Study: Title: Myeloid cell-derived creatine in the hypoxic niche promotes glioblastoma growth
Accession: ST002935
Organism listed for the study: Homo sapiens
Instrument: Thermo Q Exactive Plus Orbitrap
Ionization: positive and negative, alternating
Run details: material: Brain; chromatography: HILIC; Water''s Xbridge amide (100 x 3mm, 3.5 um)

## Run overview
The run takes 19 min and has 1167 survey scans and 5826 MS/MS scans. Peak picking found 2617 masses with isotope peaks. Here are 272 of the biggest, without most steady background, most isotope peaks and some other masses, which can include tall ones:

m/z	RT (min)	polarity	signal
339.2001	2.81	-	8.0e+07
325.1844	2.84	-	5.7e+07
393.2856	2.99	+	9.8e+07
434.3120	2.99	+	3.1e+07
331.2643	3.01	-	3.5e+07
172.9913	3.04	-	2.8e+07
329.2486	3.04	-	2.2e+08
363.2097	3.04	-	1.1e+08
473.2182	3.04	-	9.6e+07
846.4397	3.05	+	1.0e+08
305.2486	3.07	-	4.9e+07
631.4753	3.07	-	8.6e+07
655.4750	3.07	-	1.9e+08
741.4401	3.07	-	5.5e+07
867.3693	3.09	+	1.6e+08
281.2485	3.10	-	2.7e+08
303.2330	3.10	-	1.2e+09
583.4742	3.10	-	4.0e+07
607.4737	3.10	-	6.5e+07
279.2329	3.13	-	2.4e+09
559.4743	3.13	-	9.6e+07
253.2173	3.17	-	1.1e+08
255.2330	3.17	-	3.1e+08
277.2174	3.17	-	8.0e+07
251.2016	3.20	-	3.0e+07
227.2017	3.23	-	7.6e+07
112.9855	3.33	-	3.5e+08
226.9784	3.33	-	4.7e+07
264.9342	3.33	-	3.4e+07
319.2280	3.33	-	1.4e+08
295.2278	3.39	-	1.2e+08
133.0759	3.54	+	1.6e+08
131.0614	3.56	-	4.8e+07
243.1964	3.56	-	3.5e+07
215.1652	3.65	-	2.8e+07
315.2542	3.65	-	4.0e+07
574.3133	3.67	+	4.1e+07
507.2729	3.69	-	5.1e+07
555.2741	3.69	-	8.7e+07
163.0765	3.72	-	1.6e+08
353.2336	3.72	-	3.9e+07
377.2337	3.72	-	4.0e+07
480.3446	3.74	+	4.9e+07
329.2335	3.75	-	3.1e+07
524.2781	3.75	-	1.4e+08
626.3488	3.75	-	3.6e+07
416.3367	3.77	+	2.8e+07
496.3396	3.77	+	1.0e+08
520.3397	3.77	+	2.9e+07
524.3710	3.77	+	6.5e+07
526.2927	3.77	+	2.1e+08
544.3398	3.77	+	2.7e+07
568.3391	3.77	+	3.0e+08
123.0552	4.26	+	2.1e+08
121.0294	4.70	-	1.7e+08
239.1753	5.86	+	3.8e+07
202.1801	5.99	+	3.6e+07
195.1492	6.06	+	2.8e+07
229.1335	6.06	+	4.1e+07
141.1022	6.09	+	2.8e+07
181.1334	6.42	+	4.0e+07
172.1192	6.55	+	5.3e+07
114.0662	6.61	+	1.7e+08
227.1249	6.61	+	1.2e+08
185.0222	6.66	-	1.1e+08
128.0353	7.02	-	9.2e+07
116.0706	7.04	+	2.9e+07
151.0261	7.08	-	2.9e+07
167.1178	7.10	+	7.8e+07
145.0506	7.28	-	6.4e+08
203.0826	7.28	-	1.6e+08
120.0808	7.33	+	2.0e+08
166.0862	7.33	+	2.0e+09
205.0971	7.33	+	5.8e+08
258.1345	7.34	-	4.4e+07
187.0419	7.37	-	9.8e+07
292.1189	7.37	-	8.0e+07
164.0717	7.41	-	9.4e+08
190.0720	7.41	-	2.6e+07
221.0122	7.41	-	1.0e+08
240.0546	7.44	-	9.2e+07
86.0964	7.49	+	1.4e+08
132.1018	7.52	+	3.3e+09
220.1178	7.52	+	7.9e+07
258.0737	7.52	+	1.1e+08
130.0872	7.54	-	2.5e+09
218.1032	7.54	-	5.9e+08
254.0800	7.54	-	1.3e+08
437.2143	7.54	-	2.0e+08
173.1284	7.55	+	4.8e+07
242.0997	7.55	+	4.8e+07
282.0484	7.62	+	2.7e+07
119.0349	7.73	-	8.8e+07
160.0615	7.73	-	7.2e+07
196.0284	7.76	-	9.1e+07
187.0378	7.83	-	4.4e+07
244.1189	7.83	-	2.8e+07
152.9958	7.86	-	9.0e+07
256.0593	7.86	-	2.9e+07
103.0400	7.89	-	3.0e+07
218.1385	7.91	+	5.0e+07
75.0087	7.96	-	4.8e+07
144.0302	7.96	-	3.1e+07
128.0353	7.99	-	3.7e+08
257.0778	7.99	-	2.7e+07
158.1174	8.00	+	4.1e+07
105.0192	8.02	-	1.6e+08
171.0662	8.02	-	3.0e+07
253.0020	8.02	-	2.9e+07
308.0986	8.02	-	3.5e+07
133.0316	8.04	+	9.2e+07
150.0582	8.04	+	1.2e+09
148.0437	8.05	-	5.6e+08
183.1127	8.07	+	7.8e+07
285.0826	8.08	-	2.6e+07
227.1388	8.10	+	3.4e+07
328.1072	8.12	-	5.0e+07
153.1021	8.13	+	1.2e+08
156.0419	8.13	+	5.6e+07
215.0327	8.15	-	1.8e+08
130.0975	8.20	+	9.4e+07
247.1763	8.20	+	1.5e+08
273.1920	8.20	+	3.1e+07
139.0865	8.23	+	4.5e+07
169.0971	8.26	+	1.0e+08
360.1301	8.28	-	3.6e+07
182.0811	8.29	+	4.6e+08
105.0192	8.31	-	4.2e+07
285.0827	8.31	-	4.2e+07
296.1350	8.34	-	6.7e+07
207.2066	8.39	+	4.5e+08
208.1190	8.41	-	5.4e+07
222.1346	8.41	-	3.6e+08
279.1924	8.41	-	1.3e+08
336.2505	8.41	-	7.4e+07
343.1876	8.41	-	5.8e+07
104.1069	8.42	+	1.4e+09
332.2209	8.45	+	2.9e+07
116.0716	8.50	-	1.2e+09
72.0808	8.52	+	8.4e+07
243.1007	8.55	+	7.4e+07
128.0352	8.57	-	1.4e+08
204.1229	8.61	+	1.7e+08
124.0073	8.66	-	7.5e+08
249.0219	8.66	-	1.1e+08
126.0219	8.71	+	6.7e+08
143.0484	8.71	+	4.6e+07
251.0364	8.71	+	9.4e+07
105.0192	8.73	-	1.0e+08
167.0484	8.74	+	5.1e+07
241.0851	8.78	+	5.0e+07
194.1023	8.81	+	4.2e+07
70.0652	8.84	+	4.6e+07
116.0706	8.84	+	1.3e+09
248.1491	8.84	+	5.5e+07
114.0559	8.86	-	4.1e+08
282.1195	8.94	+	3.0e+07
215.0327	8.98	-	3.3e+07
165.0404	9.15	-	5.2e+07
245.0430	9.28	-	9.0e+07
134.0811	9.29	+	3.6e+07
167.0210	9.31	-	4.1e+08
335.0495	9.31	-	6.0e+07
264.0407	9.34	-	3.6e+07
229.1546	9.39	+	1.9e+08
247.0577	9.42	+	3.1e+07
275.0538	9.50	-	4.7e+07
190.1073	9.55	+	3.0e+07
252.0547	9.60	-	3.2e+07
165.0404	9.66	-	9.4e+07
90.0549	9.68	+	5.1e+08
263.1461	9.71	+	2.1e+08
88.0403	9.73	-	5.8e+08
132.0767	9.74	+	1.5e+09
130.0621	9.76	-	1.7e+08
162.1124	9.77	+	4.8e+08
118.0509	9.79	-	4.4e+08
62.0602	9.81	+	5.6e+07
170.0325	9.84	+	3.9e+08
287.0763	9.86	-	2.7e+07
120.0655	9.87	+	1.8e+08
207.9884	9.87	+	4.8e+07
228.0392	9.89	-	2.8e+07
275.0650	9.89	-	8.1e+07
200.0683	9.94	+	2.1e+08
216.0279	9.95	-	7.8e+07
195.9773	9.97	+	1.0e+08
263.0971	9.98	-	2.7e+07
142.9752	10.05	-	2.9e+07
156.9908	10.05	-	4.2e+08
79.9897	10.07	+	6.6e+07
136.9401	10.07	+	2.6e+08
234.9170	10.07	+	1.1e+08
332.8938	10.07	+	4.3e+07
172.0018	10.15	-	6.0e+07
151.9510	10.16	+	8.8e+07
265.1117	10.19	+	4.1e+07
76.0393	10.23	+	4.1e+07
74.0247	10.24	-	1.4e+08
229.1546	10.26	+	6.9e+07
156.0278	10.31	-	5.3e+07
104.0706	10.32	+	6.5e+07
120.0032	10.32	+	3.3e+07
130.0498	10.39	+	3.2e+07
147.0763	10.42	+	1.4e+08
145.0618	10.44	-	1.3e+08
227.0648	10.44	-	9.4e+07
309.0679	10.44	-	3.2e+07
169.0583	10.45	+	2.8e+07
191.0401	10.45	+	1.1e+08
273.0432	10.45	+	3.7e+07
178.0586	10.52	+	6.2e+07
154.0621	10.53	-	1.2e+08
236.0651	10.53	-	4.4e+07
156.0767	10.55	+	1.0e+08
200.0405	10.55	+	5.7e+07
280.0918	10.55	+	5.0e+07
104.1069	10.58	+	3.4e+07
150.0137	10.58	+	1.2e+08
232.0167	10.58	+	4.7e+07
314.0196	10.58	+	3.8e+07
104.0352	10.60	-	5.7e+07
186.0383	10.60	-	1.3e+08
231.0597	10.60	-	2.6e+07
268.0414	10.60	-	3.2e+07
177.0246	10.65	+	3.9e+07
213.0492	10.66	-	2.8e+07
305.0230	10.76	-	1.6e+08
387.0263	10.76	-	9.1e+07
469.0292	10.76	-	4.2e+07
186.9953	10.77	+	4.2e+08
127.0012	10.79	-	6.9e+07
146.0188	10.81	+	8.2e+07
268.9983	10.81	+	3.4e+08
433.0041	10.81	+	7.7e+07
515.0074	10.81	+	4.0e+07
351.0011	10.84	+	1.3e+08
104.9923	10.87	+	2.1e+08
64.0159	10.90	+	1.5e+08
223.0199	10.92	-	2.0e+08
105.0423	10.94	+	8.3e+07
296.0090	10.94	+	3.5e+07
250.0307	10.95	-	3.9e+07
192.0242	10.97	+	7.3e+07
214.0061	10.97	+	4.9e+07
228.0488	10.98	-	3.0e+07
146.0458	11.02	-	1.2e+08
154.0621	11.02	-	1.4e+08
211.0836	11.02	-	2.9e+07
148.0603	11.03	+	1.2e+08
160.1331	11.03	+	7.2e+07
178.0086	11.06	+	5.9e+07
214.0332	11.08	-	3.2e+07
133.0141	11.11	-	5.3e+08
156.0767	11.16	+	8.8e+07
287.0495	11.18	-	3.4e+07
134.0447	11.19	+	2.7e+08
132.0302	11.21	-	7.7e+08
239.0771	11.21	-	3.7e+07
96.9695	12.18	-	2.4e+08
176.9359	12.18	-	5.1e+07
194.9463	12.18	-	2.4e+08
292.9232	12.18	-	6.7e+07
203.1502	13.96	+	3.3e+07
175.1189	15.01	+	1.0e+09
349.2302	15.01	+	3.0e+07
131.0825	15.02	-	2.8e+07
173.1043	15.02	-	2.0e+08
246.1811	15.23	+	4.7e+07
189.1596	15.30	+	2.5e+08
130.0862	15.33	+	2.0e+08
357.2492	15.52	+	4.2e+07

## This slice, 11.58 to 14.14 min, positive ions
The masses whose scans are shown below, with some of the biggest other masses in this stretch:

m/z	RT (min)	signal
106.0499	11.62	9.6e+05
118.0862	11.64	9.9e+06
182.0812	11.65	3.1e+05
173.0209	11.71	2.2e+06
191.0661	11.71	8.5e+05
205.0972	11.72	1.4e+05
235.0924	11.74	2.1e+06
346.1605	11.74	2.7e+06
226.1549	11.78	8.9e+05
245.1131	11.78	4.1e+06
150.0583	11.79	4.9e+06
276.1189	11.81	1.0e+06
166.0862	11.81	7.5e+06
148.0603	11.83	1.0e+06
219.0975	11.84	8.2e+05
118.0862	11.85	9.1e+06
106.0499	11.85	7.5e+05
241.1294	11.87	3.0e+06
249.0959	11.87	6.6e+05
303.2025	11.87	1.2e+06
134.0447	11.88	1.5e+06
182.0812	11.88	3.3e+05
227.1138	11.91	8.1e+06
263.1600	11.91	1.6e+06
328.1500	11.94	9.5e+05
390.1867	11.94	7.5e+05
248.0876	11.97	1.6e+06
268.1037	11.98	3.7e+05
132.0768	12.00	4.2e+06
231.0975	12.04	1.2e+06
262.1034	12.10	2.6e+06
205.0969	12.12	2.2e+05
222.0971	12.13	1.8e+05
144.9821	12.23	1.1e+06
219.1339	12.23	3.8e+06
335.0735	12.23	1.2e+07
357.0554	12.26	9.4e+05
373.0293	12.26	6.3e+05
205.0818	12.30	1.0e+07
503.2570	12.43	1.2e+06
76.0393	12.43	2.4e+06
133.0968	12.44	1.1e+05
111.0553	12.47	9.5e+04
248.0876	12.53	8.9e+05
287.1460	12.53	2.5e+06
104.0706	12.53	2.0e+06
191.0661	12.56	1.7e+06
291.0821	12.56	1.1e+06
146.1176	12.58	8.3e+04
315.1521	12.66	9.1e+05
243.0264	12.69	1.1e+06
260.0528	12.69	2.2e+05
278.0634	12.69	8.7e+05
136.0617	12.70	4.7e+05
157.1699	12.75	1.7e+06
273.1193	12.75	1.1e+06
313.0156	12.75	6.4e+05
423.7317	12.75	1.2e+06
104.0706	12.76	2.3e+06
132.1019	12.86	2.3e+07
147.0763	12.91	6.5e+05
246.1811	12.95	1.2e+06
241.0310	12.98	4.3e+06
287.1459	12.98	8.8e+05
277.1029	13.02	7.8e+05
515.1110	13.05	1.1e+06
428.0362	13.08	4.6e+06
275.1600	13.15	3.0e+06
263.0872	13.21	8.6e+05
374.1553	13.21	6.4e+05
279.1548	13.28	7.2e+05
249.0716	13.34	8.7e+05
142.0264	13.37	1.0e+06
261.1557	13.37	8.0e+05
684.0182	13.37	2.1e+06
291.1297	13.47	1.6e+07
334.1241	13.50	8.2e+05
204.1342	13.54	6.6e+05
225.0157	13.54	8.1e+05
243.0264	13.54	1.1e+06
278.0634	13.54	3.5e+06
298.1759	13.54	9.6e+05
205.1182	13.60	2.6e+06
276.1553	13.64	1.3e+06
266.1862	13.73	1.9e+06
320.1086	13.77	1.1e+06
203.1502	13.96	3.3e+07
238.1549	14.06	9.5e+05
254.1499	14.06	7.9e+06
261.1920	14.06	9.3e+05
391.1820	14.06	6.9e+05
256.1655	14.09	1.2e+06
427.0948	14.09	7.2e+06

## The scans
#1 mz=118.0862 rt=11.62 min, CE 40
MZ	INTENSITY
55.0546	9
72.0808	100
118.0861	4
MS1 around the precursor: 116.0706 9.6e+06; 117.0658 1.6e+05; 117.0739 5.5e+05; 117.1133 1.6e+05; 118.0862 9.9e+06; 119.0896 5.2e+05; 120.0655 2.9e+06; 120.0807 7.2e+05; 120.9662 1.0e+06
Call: The ion is C5H12NO2+. Class: Carboxylic acids and derivatives.
Peak assignments: 118.0861 = C5H12NO2+ (precursor); 72.0808 = C4H10N+ (CH2O2 lost); 55.0546 = C4H7+ (CH5NO2 lost)

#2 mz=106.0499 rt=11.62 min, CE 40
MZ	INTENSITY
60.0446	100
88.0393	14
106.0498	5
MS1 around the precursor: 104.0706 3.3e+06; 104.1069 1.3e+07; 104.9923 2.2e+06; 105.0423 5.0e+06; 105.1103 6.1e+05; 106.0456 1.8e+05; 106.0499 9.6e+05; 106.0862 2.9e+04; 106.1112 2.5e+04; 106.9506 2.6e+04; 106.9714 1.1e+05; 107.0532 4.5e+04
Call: Likely formula C3H7NO3 ([M+H]+, ion C3H8NO3+). Class: Carboxylic acids and derivatives.
Ranked candidates for C3H7NO3 [M+H]+: SERINE, NC(CO)C(=O)O (46%); none of these (54%)
Peak assignments: 106.0498 = C3H8NO3+ (precursor); 88.0393 = C3H6NO2+ (H2O lost); 60.0446 = C2H6NO+ (CH2O2 lost)

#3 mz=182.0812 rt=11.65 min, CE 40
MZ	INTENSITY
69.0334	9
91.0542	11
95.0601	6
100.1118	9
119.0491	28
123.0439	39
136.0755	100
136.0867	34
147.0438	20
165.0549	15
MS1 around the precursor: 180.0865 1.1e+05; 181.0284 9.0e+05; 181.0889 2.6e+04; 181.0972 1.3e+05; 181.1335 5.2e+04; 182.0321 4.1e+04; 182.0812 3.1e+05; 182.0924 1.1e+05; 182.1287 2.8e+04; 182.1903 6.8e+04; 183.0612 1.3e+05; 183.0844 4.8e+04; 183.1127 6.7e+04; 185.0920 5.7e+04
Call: Likely Tyrosine, NC(Cc1ccc(O)cc1)C(=O)O or a close isomer (C9H11NO3, [M+H]+). Class: Carboxylic acids and derivatives.
Ranked candidates for C9H11NO3 [M+H]+: Tyrosine, NC(Cc1ccc(O)cc1)C(=O)O (44%); none of these (56%)
Peak assignments: 165.0549 = C9H9O3+ (NH3 lost); 147.0438 = C9H7O2+ (H2O + NH3 lost); 136.0755 = C8H10NO+ (CH2O2 lost); 123.0439 = C7H7O2+ (C2H5NO lost); 119.0491 = C8H7O+ (CH5NO2 lost); 91.0542 = C7H7+ (C2H5NO3 lost); 69.0334 = C4H5O+

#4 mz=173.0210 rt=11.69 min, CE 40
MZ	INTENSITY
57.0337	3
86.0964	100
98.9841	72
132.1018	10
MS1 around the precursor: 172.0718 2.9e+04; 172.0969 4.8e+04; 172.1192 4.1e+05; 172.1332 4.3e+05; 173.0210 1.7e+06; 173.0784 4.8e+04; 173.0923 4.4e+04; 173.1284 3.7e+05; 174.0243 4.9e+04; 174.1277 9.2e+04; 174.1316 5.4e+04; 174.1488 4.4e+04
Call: Not annotated.

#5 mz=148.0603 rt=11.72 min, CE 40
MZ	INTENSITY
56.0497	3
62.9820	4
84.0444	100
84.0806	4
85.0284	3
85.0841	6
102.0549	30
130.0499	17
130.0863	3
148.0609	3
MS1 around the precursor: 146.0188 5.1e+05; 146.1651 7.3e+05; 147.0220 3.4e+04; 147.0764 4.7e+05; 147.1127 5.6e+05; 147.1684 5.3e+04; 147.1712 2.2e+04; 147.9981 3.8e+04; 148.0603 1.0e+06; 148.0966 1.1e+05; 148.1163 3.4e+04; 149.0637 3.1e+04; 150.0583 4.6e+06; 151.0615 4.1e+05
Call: Putatively glutamic acid (C5H9NO4, [M+H]+): NC(CCC(=O)O)C(=O)O. Class: Carboxylic acids and derivatives.
Peak assignments: 148.0609 = C5H10NO4+ (precursor); 130.0499 = C5H8NO3+ (H2O lost); 102.0549 = C4H8NO2+ (CH2O2 lost); 85.0284 = C4H5O2+ (CH5NO2 lost); 84.0444 = C4H6NO+ (CH2O2 + H2O lost); 56.0497 = C3H6N+ (C2H4O4 lost)

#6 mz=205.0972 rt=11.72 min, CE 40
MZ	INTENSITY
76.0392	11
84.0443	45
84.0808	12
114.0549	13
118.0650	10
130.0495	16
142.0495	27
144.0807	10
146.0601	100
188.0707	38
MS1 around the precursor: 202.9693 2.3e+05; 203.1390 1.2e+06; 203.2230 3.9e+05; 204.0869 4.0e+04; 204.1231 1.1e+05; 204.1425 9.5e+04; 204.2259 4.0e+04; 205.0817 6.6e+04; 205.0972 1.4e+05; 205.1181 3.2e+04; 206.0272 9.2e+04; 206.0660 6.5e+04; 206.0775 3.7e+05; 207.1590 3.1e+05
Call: Likely formula C11H12N2O2 ([M+H]+, ion C11H13N2O2+).
Ranked candidates for C11H12N2O2 [M+H]+: Tryptophan, NC(Cc1c[nH]c2ccccc12)C(=O)O (22%); none of these (78%)
Peak assignments: 188.0707 = C11H10NO2+ (NH3 lost); 146.0601 = C9H8NO+ (C2H5NO lost); 144.0807 = C10H10N+ (CH3NO2 lost); 118.0650 = C8H8N+ (C3H5NO2 lost); 114.0549 = C5H8NO2+ (C6H5N lost); 84.0808 = C5H10N+; 84.0443 = C4H6NO+; 76.0392 = C2H6NO2+

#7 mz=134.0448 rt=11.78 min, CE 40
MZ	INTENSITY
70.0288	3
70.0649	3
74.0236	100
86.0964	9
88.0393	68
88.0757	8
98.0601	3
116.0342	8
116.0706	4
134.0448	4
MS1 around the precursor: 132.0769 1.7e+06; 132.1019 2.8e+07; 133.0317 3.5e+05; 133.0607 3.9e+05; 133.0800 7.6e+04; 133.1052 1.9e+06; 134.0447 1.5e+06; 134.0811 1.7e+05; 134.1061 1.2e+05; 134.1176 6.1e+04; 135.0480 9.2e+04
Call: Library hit: Aspartic acid; C4H7NO4; [M+H]+; NC(CC(=O)O)C(=O)O. Belongs to Organic acids and derivatives > Carboxylic acids and derivatives.
Peak assignments: 134.0448 = C4H8NO4+ (precursor); 116.0342 = C4H6NO3+ (H2O lost); 88.0393 = C3H6NO2+ (CH2O2 lost); 74.0236 = C2H4NO2+ (C2H4O2 lost); 70.0288 = C3H4NO+ (CH2O2 + H2O lost)

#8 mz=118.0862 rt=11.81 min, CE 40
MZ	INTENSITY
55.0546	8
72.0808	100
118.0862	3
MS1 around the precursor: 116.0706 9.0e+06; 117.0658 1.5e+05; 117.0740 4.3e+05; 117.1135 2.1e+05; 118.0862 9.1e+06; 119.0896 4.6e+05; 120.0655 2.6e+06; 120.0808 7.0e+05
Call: The ion is C5H12NO2+. Class: Carboxylic acids and derivatives.
Peak assignments: 118.0862 = C5H12NO2+ (precursor); 72.0808 = C4H10N+ (CH2O2 lost); 55.0546 = C4H7+ (CH5NO2 lost)

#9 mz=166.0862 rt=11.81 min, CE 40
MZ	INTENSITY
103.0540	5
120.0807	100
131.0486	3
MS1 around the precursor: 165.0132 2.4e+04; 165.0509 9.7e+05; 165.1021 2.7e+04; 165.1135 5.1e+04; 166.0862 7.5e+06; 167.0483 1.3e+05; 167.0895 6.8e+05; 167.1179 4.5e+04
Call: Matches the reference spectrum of Phenylalanine. Formula C9H11NO2, ion [M+H]+, structure NC(Cc1ccccc1)C(=O)O. (Organic acids and derivatives / Carboxylic acids and derivatives).
Peak assignments: 131.0486 = C9H7O+ (H2O + NH3 lost); 120.0807 = C8H10N+ (CH2O2 lost); 103.0540 = C8H7+ (CH5NO2 lost)

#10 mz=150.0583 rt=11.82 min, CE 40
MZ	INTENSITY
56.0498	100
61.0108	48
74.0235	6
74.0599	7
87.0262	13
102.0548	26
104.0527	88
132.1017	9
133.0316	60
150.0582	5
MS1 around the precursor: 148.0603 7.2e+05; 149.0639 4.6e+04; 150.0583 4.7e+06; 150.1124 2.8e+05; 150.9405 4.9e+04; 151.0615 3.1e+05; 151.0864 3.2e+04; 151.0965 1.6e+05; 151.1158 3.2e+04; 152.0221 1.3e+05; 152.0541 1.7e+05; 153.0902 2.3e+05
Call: [M+H]+ of Methionine (C5H11NO2S); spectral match. C(CSC)C(N)C(=O)O. Belongs to Carboxylic acids and derivatives.
Peak assignments: 150.0582 = C5H12NO2S+ (precursor); 133.0316 = C5H9O2S+ (NH3 lost); 104.0527 = C4H10NS+ (CH2O2 lost); 102.0548 = C4H8NO2+ (CH4S lost); 87.0262 = C4H7S+ (CH5NO2 lost); 74.0599 = C3H8NO+ (C2H4OS lost); 74.0235 = C2H4NO2+ (C3H8S lost); 61.0108 = C2H5S+ (C3H7NO2 lost); 56.0498 = C3H6N+ (C2H6O2S lost)

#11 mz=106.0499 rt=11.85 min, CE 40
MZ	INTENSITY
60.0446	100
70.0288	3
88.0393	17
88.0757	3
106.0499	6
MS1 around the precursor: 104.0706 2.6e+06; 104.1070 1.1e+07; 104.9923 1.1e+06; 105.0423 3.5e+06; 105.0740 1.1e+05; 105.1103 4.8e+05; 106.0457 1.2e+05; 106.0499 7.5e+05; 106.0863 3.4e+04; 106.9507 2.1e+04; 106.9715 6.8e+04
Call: The ion is C3H8NO3+. Class: Carboxylic acids and derivatives.
Peak assignments: 106.0499 = C3H8NO3+ (precursor); 88.0393 = C3H6NO2+ (H2O lost); 60.0446 = C2H6NO+ (CH2O2 lost)

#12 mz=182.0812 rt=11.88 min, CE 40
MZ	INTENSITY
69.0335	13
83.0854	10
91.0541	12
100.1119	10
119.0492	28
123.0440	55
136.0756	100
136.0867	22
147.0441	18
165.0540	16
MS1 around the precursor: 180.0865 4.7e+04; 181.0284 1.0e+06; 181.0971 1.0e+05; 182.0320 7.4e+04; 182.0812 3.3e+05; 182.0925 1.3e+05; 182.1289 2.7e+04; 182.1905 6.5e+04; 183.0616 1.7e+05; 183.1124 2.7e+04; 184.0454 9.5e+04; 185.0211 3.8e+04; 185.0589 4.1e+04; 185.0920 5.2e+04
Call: C9H11NO3, [M+H]+: Tyrosine or an isomer (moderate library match). NC(Cc1ccc(O)cc1)C(=O)O. (Organic acids and derivatives > Carboxylic acids and derivatives).
Peak assignments: 165.0540 = C9H9O3+ (NH3 lost); 147.0441 = C9H7O2+ (H2O + NH3 lost); 136.0756 = C8H10NO+ (CH2O2 lost); 123.0440 = C7H7O2+ (C2H5NO lost); 119.0492 = C8H7O+ (CH5NO2 lost); 91.0541 = C7H7+ (C2H5NO3 lost)

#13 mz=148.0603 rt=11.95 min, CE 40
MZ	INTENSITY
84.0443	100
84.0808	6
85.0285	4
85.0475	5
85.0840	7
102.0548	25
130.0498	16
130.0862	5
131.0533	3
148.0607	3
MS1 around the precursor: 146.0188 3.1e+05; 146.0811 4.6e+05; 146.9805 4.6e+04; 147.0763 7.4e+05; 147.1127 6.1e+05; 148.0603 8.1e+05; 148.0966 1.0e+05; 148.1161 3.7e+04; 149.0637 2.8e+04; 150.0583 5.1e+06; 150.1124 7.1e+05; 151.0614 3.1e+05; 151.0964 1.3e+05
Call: Putatively glutamic acid (C5H9NO4, [M+H]+): NC(CCC(=O)O)C(=O)O. Belongs to Carboxylic acids and derivatives.
Peak assignments: 148.0607 = C5H10NO4+ (precursor); 130.0498 = C5H8NO3+ (H2O lost); 102.0548 = C4H8NO2+ (CH2O2 lost); 85.0285 = C4H5O2+ (CH5NO2 lost); 84.0443 = C4H6NO+ (CH2O2 + H2O lost)

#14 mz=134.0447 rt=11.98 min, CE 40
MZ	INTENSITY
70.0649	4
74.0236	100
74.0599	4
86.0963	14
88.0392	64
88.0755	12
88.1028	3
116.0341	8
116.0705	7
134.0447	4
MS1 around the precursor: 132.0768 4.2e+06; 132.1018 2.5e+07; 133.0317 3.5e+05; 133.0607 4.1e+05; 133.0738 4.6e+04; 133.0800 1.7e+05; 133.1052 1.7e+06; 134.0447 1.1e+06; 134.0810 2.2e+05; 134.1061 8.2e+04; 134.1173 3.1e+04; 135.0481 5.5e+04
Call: Aspartic acid, C4H7NO4, [M+H]+, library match (level 2). SMILES NC(CC(=O)O)C(=O)O. Compound class: Carboxylic acids and derivatives.
Peak assignments: 134.0447 = C4H8NO4+ (precursor); 116.0341 = C4H6NO3+ (H2O lost); 88.0392 = C3H6NO2+ (CH2O2 lost); 74.0236 = C2H4NO2+ (C2H4O2 lost)

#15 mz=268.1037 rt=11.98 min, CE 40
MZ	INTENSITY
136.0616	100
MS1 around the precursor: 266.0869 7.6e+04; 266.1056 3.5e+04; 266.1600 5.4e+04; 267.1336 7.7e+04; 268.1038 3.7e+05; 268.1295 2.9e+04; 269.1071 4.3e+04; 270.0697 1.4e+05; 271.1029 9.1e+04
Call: The ion is C10H14N5O4+.
Ranked candidates for C10H13N5O4 [M+H]+: 2-(hydroxymethyl)-5-(2-imino-1H-purin-9-yl)oxolane-3,4-diol, N=c1nc2c(c[nH]1)ncn2C1OC(CO)C(O)C1O (7%); Adenosine, Nc1ncnc2c1ncn2C1OC(CO)C(O)C1O (5%); 2-(6-aminopurin-9-yl)oxane-3,4,5-triol, Nc1ncnc2c1ncn2C1OCC(O)C(O)C1O (3%); none of these (85%)
Peak assignments: 136.0616 = C5H6N5+

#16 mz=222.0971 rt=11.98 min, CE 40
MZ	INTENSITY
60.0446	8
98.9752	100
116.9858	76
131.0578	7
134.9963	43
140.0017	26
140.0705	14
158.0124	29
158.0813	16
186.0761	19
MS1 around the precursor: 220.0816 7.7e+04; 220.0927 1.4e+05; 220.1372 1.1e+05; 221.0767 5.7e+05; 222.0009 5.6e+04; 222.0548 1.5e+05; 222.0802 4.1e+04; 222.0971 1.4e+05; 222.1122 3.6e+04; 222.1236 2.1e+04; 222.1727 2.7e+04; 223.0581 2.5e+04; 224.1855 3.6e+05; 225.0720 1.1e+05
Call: Best ion formula, uncertain: C8H16NO6+. This spectrum alone may not be enough to confirm it. Much of the strong signal is not assigned to this ion. The spectrum may be mixed.

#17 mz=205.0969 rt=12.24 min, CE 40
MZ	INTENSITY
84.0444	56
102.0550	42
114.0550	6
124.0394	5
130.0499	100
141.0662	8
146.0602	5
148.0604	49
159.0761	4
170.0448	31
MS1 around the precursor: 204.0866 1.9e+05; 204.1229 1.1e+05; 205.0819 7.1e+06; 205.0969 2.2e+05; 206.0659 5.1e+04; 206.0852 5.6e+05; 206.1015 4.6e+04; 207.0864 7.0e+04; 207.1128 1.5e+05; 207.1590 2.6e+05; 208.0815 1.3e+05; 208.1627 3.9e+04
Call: Best ion formula, uncertain: C11H13N2O2+. Much of the strong signal is not assigned to this ion. The spectrum may be mixed.

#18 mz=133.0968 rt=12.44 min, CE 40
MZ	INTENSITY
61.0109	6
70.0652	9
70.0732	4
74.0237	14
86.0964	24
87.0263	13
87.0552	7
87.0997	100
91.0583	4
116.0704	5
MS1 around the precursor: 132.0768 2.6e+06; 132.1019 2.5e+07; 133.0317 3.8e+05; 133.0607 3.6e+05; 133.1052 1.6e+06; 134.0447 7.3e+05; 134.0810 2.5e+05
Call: The ion is C5H13N2O2+. Much of the strong signal is not assigned to this ion. The spectrum may be mixed.

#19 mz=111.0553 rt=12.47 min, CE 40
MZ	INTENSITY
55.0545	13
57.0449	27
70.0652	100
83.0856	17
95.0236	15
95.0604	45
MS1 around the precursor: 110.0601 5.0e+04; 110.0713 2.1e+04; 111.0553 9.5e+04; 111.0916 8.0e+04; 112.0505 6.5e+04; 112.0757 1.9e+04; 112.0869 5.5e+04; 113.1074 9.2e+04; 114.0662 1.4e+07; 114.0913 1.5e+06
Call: Best ion formula, uncertain: C5H7N2O+. Much of the strong signal is not assigned to this ion.

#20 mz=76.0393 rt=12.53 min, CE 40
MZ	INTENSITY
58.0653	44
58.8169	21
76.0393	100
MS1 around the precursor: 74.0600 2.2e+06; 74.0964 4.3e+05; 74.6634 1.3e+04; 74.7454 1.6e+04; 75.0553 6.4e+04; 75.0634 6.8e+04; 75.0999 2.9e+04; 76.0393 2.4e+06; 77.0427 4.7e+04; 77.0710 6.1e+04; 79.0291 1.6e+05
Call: The ion is C2H6NO2+. This scan alone may not settle the call.

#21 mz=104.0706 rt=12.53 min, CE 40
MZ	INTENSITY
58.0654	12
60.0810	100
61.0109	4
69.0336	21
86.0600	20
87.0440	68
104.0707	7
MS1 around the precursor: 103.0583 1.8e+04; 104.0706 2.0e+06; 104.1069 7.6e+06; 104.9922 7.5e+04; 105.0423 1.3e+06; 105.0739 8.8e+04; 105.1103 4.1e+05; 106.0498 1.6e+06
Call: Likely formula C4H9NO2 ([M+H]+, ion C4H10NO2+). The spectrum may be mixed.
Ranked candidates for C4H9NO2 [M+H]+: gamma-Aminobutyric acid, NCCCC(=O)O (31%); 3-Aminobutanoic acid, CC(N)CC(=O)O (4%); none of these (65%)
Peak assignments: 104.0707 = C4H10NO2+ (precursor); 87.0440 = C4H7O2+ (NH3 lost); 86.0600 = C4H8NO+ (H2O lost); 69.0336 = C4H5O+ (H2O + NH3 lost); 60.0810 = C3H10N+ (CO2 lost); 58.0654 = C3H8N+ (CH2O2 lost)

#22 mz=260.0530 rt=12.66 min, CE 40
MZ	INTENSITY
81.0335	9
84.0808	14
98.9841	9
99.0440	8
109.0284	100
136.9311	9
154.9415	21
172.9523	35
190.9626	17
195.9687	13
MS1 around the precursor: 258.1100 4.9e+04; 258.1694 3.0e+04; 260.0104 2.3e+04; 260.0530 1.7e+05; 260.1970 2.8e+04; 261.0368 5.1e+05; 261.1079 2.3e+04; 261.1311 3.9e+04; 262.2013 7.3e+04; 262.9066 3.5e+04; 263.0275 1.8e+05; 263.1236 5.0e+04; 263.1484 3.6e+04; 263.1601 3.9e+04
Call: Low-mass fragments fit 109.0284 C6H5O2+, 99.0440 C5H7O2+, 81.0335 C5H5O+.

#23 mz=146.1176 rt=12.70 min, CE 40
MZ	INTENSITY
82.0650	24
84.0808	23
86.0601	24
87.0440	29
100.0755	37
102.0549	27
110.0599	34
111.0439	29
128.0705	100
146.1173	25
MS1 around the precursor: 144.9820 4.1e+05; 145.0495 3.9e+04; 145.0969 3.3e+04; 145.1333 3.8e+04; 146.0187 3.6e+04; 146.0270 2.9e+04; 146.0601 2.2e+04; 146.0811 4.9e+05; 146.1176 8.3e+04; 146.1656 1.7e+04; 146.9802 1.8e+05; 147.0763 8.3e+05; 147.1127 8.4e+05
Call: The ion is C7H16NO2+. The spectrum may be mixed.
Peak assignments: 146.1173 = C7H16NO2+ (precursor); 102.0549 = C4H8NO2+ (C3H8 lost); 100.0755 = C5H10NO+ (C2H6O lost); 87.0440 = C4H7O2+ (C3H9N lost); 86.0601 = C4H8NO+ (C3H8O lost); 84.0808 = C5H10N+ (C2H6O2 lost); 82.0650 = C5H8N+

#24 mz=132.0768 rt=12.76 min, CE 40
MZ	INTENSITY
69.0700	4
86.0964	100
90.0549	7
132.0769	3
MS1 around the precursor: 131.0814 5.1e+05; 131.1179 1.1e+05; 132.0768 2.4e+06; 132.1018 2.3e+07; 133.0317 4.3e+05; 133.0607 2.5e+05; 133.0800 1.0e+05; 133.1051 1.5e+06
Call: The ion is C4H10N3O2+. Much of the strong signal is not assigned to this ion. The spectrum may be mixed.

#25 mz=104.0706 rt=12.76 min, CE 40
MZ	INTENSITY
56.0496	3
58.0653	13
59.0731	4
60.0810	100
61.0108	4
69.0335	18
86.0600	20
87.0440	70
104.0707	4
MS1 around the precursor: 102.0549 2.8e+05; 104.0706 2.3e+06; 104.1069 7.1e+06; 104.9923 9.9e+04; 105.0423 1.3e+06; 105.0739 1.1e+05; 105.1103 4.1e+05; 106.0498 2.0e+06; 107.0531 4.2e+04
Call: Likely formula C4H9NO2 ([M+H]+, ion C4H10NO2+). The spectrum may be mixed.
Ranked candidates for C4H9NO2 [M+H]+: gamma-Aminobutyric acid, NCCCC(=O)O (31%); 3-Aminobutanoic acid, CC(N)CC(=O)O (4%); none of these (65%)
Peak assignments: 104.0707 = C4H10NO2+ (precursor); 87.0440 = C4H7O2+ (NH3 lost); 86.0600 = C4H8NO+ (H2O lost); 69.0335 = C4H5O+ (H2O + NH3 lost); 60.0810 = C3H10N+ (CO2 lost); 58.0653 = C3H8N+ (CH2O2 lost)

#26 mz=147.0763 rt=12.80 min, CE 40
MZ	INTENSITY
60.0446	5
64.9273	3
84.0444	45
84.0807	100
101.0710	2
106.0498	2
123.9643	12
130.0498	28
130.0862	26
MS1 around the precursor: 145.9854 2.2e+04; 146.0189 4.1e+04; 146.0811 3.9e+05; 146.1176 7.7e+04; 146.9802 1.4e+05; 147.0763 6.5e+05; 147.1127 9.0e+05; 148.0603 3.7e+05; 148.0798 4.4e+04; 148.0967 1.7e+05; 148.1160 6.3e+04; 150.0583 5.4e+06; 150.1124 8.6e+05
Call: The ion is C5H11N2O3+. The spectrum may be mixed.

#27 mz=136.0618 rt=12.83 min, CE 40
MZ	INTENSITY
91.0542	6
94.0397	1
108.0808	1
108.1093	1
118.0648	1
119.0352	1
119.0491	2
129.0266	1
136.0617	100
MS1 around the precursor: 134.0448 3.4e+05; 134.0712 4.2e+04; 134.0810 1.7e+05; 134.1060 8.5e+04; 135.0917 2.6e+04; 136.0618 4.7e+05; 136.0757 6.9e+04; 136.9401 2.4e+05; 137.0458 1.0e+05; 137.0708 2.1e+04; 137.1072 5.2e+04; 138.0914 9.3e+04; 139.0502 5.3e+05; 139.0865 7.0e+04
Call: The ion is C5H6N5+. Possibly formed in the source.

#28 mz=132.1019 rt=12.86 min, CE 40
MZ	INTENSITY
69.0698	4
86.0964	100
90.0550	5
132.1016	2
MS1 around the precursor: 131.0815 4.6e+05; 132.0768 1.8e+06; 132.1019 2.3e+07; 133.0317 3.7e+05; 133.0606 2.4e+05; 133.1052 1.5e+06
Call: [M+H]+ of C6H13NO2; a weak lead is Leucine, CC(C)CC(N)C(=O)O or something close to it. Class: Carboxylic acids and derivatives.
Ranked candidates for C6H13NO2 [M+H]+: Leucine, CC(C)CC(N)C(=O)O (39%); Isoleucine, CCC(C)C(N)C(=O)O (10%); none of these (51%)
Peak assignments: 132.1016 = C6H14NO2+ (precursor); 90.0550 = C3H8NO2+ (C3H6 lost); 86.0964 = C5H12N+ (CH2O2 lost); 69.0698 = C5H9+ (CH5NO2 lost)

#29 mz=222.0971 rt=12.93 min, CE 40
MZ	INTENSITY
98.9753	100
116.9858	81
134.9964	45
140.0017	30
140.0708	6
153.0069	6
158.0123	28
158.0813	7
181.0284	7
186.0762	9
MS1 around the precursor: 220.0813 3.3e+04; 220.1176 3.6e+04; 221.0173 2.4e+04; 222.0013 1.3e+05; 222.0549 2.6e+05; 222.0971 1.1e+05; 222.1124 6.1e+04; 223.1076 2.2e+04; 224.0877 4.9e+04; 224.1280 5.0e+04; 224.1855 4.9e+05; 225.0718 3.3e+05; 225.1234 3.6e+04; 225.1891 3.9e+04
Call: Low-mass fragments fit 158.0813 C7H12NO3+. The spectrum may be mixed.

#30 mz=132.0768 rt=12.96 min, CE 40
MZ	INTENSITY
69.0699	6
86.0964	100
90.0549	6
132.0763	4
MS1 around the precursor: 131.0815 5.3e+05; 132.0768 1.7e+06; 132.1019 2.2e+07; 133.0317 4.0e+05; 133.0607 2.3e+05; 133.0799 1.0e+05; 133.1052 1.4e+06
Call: The ion is C4H10N3O2+. Much of the strong signal is not assigned to this ion. The spectrum may be mixed.

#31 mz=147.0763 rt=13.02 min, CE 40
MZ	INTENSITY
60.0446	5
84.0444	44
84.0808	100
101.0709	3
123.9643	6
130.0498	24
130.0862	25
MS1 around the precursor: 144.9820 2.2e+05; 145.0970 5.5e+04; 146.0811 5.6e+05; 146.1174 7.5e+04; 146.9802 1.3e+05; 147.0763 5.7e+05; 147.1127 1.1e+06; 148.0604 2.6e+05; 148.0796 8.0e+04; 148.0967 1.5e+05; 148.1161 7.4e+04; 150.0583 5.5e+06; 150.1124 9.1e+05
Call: The ion is C5H11N2O3+. The spectrum may be mixed.

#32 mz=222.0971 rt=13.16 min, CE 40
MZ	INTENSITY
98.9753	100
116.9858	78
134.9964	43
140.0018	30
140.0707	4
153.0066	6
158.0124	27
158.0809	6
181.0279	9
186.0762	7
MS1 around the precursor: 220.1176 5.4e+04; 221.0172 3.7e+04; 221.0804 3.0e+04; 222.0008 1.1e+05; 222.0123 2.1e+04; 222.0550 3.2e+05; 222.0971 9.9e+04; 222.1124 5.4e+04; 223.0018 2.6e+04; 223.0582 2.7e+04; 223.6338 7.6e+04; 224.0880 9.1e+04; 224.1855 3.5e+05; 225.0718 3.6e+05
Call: Best ion formula, uncertain: C8H16NO6+. This spectrum alone may not be enough to confirm it. Much of the strong signal is not assigned to this ion. The spectrum may be mixed.

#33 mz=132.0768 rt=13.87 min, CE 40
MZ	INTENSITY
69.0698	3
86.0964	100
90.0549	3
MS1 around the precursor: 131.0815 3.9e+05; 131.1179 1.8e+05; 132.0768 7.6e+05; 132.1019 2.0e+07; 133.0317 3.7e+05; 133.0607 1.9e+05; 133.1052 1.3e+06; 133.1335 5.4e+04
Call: The ion is C4H10N3O2+. Much of the strong signal is not assigned to this ion. The spectrum may be mixed.

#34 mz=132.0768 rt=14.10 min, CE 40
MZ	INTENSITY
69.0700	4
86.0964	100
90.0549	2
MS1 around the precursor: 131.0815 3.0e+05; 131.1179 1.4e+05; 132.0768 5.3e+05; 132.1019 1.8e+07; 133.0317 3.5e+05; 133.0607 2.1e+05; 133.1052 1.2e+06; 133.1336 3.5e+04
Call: The ion is C4H10N3O2+. Much of the strong signal is not assigned to this ion. The spectrum may be mixed.

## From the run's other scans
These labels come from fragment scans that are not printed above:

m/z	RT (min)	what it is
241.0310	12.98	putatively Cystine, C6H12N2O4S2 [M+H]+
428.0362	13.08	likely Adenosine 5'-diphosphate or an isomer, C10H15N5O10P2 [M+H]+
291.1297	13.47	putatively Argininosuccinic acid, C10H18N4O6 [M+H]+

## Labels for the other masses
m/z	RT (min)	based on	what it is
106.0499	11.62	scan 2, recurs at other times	probably C3H7NO3 [M+H]+ (perhaps background, or a peak's tail)
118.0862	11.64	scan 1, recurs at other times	C5H12NO2+ (perhaps background, or a peak's tail)
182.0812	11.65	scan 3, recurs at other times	likely Tyrosine or an isomer, C9H11NO3 [M+H]+ (perhaps background, or a peak's tail)
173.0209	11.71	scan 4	unassigned
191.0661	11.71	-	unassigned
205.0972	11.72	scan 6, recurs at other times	probably C11H12N2O2 [M+H]+ (perhaps background, or a peak's tail)
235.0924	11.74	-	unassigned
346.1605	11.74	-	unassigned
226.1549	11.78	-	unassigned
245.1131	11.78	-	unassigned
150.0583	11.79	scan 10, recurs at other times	putatively Methionine, C5H11NO2S [M+H]+ (perhaps background, or a peak's tail)
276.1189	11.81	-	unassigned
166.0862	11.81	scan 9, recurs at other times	putatively Phenylalanine, C9H11NO2 [M+H]+ (perhaps background, or a peak's tail)
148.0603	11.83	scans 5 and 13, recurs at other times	putatively glutamic acid, C5H9NO4 [M+H]+ (perhaps background, or a peak's tail)
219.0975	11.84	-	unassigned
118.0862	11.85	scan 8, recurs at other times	C5H12NO2+ (perhaps background, or a peak's tail)
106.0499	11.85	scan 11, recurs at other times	C3H8NO3+ (perhaps background, or a peak's tail)
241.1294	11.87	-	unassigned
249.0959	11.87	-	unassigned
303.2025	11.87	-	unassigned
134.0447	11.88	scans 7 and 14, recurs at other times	putatively Aspartic acid, C4H7NO4 [M+H]+ (perhaps background, or a peak's tail)
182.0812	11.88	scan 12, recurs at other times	tentatively Tyrosine or an isomer, C9H11NO3 [M+H]+ (perhaps background, or a peak's tail)
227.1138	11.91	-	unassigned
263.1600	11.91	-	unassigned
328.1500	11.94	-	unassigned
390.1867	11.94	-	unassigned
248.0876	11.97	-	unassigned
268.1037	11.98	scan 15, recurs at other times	C10H14N5O4+ (perhaps background, or a peak's tail)
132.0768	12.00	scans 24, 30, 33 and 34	probably C4H10N3O2+ (the spectrum may be mixed)
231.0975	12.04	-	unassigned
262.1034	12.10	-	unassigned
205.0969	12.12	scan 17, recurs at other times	tentatively C11H13N2O2+ (the spectrum may be mixed) (perhaps background, or a peak's tail)
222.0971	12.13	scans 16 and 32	tentatively C8H16NO6+ (the spectrum may be mixed)
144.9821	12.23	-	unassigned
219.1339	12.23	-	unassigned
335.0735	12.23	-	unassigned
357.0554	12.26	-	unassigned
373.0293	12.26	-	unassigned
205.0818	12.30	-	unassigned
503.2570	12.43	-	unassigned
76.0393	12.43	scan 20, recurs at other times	probably C2H6NO2+ (perhaps background, or a peak's tail)
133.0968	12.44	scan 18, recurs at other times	probably C5H13N2O2+ (the spectrum may be mixed) (perhaps background, or a peak's tail)
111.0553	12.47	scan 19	tentatively C5H7N2O+ (the spectrum may be mixed)
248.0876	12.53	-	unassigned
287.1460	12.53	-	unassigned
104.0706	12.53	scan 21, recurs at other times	probably C4H9NO2 [M+H]+ (the spectrum may be mixed) (perhaps background, or a peak's tail)
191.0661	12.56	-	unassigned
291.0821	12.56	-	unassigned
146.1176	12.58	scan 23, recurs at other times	C7H16NO2+ (the spectrum may be mixed) (perhaps background, or a peak's tail)
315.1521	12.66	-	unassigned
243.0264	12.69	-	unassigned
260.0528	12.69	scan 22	unassigned
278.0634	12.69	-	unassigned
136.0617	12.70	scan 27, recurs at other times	probably C5H6N5+ (perhaps background, or a peak's tail)
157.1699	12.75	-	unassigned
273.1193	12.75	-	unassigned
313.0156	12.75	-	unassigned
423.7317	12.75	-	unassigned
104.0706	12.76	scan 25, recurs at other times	probably C4H9NO2 [M+H]+ (the spectrum may be mixed) (perhaps background, or a peak's tail)
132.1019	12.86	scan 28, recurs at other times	tentatively Leucine or an isomer, C6H13NO2 [M+H]+ (perhaps background, or a peak's tail)
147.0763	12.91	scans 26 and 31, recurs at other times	probably C5H11N2O3+ (the spectrum may be mixed) (perhaps background, or a peak's tail)
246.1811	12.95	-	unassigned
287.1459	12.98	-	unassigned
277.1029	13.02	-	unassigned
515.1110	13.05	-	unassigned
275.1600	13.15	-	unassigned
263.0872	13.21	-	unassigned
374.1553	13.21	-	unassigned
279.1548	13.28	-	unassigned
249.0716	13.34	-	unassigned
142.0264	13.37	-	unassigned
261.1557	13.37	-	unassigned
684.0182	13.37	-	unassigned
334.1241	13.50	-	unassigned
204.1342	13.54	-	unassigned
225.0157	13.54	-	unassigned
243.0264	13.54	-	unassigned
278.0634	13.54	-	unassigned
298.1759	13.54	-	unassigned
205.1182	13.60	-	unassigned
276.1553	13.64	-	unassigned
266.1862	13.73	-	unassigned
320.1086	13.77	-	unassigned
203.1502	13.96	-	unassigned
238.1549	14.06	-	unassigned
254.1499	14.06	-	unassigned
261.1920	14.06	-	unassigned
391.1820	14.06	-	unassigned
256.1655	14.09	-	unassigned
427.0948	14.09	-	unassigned